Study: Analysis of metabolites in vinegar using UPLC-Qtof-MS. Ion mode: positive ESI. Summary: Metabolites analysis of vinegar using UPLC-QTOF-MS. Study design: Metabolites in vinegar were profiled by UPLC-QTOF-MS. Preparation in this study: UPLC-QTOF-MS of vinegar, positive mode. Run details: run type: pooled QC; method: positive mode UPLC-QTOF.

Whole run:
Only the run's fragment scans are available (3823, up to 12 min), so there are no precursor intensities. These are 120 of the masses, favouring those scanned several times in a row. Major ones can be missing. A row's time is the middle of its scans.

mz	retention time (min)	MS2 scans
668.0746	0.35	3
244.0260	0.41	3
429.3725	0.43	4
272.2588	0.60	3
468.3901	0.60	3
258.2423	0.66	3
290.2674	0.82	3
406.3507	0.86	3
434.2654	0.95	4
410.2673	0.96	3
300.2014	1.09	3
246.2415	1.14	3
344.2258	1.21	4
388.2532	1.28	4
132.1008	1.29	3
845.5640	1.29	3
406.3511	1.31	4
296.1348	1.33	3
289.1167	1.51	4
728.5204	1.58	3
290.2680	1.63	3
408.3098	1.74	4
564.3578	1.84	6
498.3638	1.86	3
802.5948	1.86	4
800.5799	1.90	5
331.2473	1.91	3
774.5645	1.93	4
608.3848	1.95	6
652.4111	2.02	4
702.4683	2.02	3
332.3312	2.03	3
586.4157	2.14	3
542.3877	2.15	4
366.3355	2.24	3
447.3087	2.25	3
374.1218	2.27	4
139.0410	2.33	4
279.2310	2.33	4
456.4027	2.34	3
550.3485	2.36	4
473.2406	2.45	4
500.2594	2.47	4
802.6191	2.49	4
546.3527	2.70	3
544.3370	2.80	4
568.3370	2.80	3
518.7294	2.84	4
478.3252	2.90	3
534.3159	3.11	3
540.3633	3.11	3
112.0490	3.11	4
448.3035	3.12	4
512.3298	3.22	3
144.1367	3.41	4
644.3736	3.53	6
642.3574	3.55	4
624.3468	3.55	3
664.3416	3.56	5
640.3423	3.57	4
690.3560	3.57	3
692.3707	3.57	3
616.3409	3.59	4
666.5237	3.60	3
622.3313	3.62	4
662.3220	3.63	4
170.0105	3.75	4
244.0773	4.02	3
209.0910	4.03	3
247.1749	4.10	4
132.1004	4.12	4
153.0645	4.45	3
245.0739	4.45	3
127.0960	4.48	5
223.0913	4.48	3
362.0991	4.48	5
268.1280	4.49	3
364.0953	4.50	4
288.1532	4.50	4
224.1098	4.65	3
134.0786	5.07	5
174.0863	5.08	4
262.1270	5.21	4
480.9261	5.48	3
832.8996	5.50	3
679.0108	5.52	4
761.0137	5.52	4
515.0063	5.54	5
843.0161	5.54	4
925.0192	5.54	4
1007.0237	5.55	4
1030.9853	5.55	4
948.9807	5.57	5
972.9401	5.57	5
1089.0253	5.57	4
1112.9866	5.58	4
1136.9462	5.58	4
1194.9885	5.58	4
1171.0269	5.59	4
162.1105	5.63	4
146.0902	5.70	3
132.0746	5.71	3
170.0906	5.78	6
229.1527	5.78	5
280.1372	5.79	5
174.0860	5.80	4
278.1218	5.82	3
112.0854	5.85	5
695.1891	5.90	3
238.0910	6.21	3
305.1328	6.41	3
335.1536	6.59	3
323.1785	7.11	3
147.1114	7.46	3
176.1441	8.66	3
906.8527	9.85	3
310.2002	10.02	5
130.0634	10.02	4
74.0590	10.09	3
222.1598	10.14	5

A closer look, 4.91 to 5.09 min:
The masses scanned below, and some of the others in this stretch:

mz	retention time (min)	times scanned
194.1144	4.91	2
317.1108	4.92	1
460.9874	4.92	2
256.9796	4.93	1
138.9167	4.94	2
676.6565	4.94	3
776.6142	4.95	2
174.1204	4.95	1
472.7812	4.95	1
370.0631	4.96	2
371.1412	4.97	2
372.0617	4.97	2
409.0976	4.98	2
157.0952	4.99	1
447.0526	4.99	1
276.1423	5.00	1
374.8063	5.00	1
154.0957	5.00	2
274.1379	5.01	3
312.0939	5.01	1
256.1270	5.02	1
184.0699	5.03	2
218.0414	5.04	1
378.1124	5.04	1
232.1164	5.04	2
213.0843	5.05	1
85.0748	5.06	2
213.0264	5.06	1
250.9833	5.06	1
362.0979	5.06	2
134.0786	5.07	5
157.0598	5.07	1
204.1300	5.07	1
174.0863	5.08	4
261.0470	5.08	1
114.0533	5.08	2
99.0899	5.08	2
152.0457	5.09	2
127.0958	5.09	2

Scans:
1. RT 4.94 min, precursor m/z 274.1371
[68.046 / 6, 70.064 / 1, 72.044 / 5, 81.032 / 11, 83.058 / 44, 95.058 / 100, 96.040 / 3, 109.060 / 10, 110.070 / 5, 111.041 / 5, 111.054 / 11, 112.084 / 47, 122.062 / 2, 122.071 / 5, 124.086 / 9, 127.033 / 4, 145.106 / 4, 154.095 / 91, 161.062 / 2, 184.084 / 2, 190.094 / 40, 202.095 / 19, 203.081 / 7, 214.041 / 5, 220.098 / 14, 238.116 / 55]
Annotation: C11H20N3O5+; most likely C11H19N3O5 as [M+H]+. No structure assigned. Estimated probability 0.97.
Fragment ions: 72.044: C3H6NO+ | 81.032: C5H5O+ | 83.058: C4H7N2+ | 109.060: C2H9N2O3+ | 110.070: C5H8N3+ | 111.054: C5H7N2O+ | 122.071: C6H8N3+ | 124.086: C6H10N3+ | 154.095: C7H12N3O+ | 202.095: C11H12N3O+ | 203.081: C11H11N2O2+ | 238.116: C11H16N3O3+

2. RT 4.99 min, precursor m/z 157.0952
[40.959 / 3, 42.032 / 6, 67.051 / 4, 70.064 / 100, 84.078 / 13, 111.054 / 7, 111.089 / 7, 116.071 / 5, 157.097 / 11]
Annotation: C7H13N2O2+; most likely C7H12N2O2 as [M+H]+. No structure assigned. Estimated probability 0.96. Likely class: Carboxylic acids and derivatives.
Fragment ions: 42.032: C2H4N+ | 70.064: C4H8N+ | 84.078: C5H10N+ | 111.054: C5H7N2O+ | 111.089: C6H11N2+ | 116.071: C5H10NO2+ | 157.097: precursor

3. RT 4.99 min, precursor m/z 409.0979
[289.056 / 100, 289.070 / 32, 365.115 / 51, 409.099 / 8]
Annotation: C16H22KN2O8+; most likely C16H22N2O8 as [M+K]+. No structure assigned. Another ion of the same compound would help confirm this. Estimated probability 0.91.
Fragment ions: 289.056: C12H14KN2O4+ | 409.099: precursor

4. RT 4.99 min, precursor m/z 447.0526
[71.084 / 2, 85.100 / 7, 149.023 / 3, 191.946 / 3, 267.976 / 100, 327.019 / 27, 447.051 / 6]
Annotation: Ranked ion formulas (unconfirmed): C16H19N2O9S2+ 0.09. Fragments with one fitting formula: 85.100 C6H13+.

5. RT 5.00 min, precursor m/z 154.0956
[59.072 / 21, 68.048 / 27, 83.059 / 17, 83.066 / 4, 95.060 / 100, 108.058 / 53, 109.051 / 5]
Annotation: Tentatively N-Acetylhistamine, CC(=O)NCCc1c[nH]cn1 or a related isomer (C7H11N3O, [M+H]+). Estimated probability 0.58.
Fragment ions: 68.048: C4H6N+ | 83.059: C4H7N2+ | 95.060: C5H7N2+
Candidates for C7H11N3O [M+H]+, with the chance of each: 27% N-Acetylhistamine, CC(=O)NCCc1c[nH]cn1 | 73% not listed

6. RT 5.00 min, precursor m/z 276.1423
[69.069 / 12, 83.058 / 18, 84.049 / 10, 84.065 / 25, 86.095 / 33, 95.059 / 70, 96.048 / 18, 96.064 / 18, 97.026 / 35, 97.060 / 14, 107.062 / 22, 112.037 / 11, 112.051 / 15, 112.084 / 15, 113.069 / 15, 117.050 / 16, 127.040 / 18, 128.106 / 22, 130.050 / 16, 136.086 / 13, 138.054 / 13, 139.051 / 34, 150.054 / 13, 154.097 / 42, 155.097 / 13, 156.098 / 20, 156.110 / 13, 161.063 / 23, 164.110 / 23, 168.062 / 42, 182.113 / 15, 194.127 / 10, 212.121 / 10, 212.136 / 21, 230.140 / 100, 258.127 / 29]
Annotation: Best ion formula, uncertain: C12H22NO6+. This spectrum alone may not be enough to confirm it.

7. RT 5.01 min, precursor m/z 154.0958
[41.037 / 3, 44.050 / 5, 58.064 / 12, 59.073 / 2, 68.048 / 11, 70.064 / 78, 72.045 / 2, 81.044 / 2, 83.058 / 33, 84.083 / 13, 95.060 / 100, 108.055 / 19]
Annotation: C7H12N3O+; most likely C7H11N3O as [M+H]+. No structure assigned. Estimated probability 0.89.
Fragment ions: 44.050: C2H6N+ | 58.064: C3H8N+ | 68.048: C4H6N+ | 70.064: C4H8N+ | 83.058: C4H7N2+ | 95.060: C5H7N2+ | 108.055: C5H6N3+
Candidates for C7H11N3O [M+H]+, with the chance of each: 44% N-Acetylhistamine, CC(=O)NCCc1c[nH]cn1 | 56% not listed

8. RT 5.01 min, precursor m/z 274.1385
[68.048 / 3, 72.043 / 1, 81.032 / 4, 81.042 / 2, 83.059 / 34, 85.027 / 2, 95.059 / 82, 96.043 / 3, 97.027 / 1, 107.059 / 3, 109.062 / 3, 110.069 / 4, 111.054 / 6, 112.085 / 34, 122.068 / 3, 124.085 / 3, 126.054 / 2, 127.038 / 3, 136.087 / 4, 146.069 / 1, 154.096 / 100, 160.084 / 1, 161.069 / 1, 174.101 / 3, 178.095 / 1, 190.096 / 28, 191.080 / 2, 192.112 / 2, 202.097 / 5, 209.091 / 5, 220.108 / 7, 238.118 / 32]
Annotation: C11H20N3O5+; most likely C11H19N3O5 as [M+H]+. No structure assigned. Estimated probability 0.98.
Fragment ions: 83.059: C4H7N2+ | 95.059: C5H7N2+ | 110.069: C5H8N3+ | 111.054: C5H7N2O+ | 112.085: C5H10N3+ | 154.096: C7H12N3O+ | 190.096: C10H12N3O+ | 202.097: C11H12N3O+ | 209.091: C10H13N2O3+ | 220.108: C11H14N3O2+ | 238.118: C11H16N3O3+

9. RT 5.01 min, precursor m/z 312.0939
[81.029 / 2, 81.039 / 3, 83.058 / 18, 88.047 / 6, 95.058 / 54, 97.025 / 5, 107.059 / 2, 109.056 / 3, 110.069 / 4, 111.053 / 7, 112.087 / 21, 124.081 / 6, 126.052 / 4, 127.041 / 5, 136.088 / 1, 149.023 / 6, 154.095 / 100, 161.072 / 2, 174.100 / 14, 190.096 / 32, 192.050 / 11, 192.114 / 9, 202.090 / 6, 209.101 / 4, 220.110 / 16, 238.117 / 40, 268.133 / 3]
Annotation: Appears at about the same time as scan 1, and together they fit one molecule, C11H19N3O5, as [M+H]+ there and [M+K]+ here. The ion is then C11H19KN3O5+.
Fragment ions: 83.058: C4H7N2+ | 110.069: C5H8N3+ | 111.053: C5H7N2O+ | 112.087: C5H10N3+ | 149.023: C8H5O3+ | 154.095: C7H12N3O+ | 174.100: C10H12N3+ | 192.050: C7H11KN3O+ | 238.117: C11H16N3O3+

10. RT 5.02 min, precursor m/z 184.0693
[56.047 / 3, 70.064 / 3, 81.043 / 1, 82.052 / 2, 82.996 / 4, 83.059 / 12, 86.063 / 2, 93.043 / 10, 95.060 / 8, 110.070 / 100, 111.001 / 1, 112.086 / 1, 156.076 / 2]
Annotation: [M+H]+ of C7H9N3O3; best candidate, uncertain: 2-formamido-3-(1H-imidazol-5-yl)propanoic acid, O=CNC(Cc1cnc[nH]1)C(=O)O. Estimated probability 0.63. Likely class: Carboxylic acids and derivatives.
Fragment ions: 83.059: C4H7N2+ | 93.043: C5H5N2+ | 95.060: C5H7N2+ | 110.070: C5H8N3+
Candidates for C7H9N3O3 [M+H]+, with the chance of each: 63% 2-formamido-3-(1H-imidazol-5-yl)propanoic acid, O=CNC(Cc1cnc[nH]1)C(=O)O | 37% not listed

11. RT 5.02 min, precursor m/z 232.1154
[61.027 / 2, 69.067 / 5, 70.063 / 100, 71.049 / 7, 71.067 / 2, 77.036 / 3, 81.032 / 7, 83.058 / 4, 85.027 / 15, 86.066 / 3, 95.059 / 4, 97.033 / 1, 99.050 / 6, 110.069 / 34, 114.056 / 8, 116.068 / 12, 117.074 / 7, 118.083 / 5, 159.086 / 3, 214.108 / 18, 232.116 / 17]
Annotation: Neutral losses: C6H10O5 to 70.063. Fragments with one fitting formula: 70.063 C4H8N+. Possible markers: 70.063 (proline immonium).

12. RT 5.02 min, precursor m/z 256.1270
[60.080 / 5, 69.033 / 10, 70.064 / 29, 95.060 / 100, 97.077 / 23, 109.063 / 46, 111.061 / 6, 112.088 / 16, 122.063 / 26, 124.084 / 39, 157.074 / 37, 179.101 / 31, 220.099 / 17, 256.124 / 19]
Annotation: Ion formula C11H18N3O4+; adduct and structure open. Another ion of the same compound would help confirm this. Estimated probability 0.92.
Fragment ions: 60.080: C3H10N+ | 69.033: C4H5O+ | 70.064: C4H8N+ | 95.060: C5H7N2+ | 97.077: C5H9N2+ | 157.074: C10H9N2+ | 179.101: C6H15N2O4+

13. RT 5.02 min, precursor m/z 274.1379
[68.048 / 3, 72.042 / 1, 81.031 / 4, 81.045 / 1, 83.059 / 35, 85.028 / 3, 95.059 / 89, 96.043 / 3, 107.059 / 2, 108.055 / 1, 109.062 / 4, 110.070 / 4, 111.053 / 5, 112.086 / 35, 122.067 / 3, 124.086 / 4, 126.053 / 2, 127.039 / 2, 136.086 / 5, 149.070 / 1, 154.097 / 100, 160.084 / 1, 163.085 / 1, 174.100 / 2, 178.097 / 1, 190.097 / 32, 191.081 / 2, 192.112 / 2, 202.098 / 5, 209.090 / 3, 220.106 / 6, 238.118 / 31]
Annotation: C11H20N3O5+; most likely C11H19N3O5 as [M+H]+. No structure assigned. Estimated probability 0.98.
Fragment ions: 83.059: C4H7N2+ | 95.059: C5H7N2+ | 110.070: C5H8N3+ | 112.086: C5H10N3+ | 136.086: C7H10N3+ | 154.097: C7H12N3O+ | 190.097: C10H12N3O+ | 202.098: C11H12N3O+ | 220.106: C11H14N3O2+ | 238.118: C11H16N3O3+

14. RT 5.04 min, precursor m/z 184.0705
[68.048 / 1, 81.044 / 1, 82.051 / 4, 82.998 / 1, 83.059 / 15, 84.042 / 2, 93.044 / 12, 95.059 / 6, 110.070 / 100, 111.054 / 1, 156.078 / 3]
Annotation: [M+H]+ of C7H9N3O3; best candidate, uncertain: 2-formamido-3-(1H-imidazol-5-yl)propanoic acid, O=CNC(Cc1cnc[nH]1)C(=O)O. Estimated probability 0.64.
Fragment ions: 83.059: C4H7N2+ | 93.044: C5H5N2+ | 95.059: C5H7N2+ | 110.070: C5H8N3+
Candidates for C7H9N3O3 [M+H]+, with the chance of each: 64% 2-formamido-3-(1H-imidazol-5-yl)propanoic acid, O=CNC(Cc1cnc[nH]1)C(=O)O | 36% not listed

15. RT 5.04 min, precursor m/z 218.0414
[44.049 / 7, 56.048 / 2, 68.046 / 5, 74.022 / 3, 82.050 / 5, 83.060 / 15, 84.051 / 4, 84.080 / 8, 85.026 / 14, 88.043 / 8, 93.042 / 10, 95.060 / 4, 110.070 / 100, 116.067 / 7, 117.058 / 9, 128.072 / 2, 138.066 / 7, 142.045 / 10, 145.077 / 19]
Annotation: Ranked ion formulas (unconfirmed): C4H13NO7P+ 0.10; C6H8N3O6+ 0.09. Fragments with one fitting formula: 44.049 C2H6N+.

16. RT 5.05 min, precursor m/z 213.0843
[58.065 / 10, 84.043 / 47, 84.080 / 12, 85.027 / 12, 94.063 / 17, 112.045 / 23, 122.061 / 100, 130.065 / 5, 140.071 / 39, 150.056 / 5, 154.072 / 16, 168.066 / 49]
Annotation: Ranked ion formulas (unconfirmed): C9H13N2O4+ 0.64. If right, neutral C9H12N2O4, [M+H]+. Assuming C9H13N2O4+: fragments: 168.066 C8H10NO3+, 140.071 C7H10NO2+, 122.061 C7H8NO+, 94.063 C6H8N+, 85.027 C4H5O2+, 84.080 C5H10N+, 84.043 C4H6NO+, 58.065 C3H8N+. Neutral losses: C5H7NO3 to 84.043.

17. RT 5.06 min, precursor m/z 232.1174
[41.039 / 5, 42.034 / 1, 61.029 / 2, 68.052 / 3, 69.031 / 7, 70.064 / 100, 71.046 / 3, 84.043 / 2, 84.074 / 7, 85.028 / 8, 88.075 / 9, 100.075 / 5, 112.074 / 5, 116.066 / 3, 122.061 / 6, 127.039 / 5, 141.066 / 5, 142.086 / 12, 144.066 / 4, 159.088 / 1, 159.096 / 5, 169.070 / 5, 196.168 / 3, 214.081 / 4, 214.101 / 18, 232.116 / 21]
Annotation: Ranked ion formulas (unconfirmed): C10H18NO5+ 0.40. Neutral losses: C6H10O5 to 70.064. Fragments with one fitting formula: 88.075 C4H10NO+, 85.028 C4H5O2+, 70.064 C4H8N+. Possible markers: 70.064 (proline immonium).

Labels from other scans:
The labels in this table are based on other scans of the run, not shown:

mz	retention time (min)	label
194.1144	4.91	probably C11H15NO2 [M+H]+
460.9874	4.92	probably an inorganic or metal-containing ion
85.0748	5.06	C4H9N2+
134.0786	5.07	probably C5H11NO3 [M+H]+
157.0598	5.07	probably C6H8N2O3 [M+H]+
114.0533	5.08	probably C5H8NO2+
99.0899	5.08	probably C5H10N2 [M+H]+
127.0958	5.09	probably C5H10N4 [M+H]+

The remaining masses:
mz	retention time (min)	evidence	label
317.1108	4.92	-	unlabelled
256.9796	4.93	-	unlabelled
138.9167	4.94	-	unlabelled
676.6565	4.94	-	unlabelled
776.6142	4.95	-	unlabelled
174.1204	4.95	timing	probably [M+NH4]+ of the molecule that gives 157.0952 (C7H12N2O2)
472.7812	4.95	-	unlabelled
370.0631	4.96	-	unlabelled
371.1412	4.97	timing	probably [M+H]+ of the molecule that gives 409.0976 (C16H22N2O8)
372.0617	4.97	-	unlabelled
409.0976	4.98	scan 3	probably C16H22N2O8 [M+K]+
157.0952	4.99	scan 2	probably C7H12N2O2 [M+H]+
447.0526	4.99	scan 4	unlabelled
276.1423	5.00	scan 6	tentatively C12H22NO6+
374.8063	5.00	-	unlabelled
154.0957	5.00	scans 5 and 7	tentatively N-Acetylhistamine or an isomer, C7H11N3O [M+H]+
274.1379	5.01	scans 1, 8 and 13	probably C11H19N3O5 [M+H]+
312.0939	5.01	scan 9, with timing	probably [M+K]+ of the molecule that gives 274.1379 (C11H19N3O5)
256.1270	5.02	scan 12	probably C11H18N3O4+
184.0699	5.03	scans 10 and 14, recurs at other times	tentatively 2-formamido-3-(1H-imidazol-5-yl)propanoic acid, C7H9N3O3 [M+H]+ (perhaps background, or a peak's tail)
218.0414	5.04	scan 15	unlabelled
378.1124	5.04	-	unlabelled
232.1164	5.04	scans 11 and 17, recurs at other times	unlabelled (perhaps background, or a peak's tail)
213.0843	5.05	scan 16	unlabelled
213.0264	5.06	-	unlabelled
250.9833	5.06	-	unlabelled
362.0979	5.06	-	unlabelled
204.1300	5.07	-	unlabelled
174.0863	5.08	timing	probably [M+NH4]+ of the molecule that gives 157.0598 (C6H8N2O3)
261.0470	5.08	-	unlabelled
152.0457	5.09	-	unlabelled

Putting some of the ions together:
- At 4.98 min, 2 masses probably come from one molecule, C16H22N2O8: 409.0976 [M+K]+ and 371.1412 [M+H]+.
- At 4.99 min, 2 masses probably come from one molecule, C7H12N2O2: 157.0952 [M+H]+ and 174.1204 [M+NH4]+.
- At 5.01 min, 2 masses probably come from one molecule, C11H19N3O5: 274.1379 [M+H]+ and 312.0939 [M+K]+.
- At 5.07 min, 2 masses probably come from one molecule, C6H8N2O3: 157.0598 [M+H]+ and 174.0863 [M+NH4]+.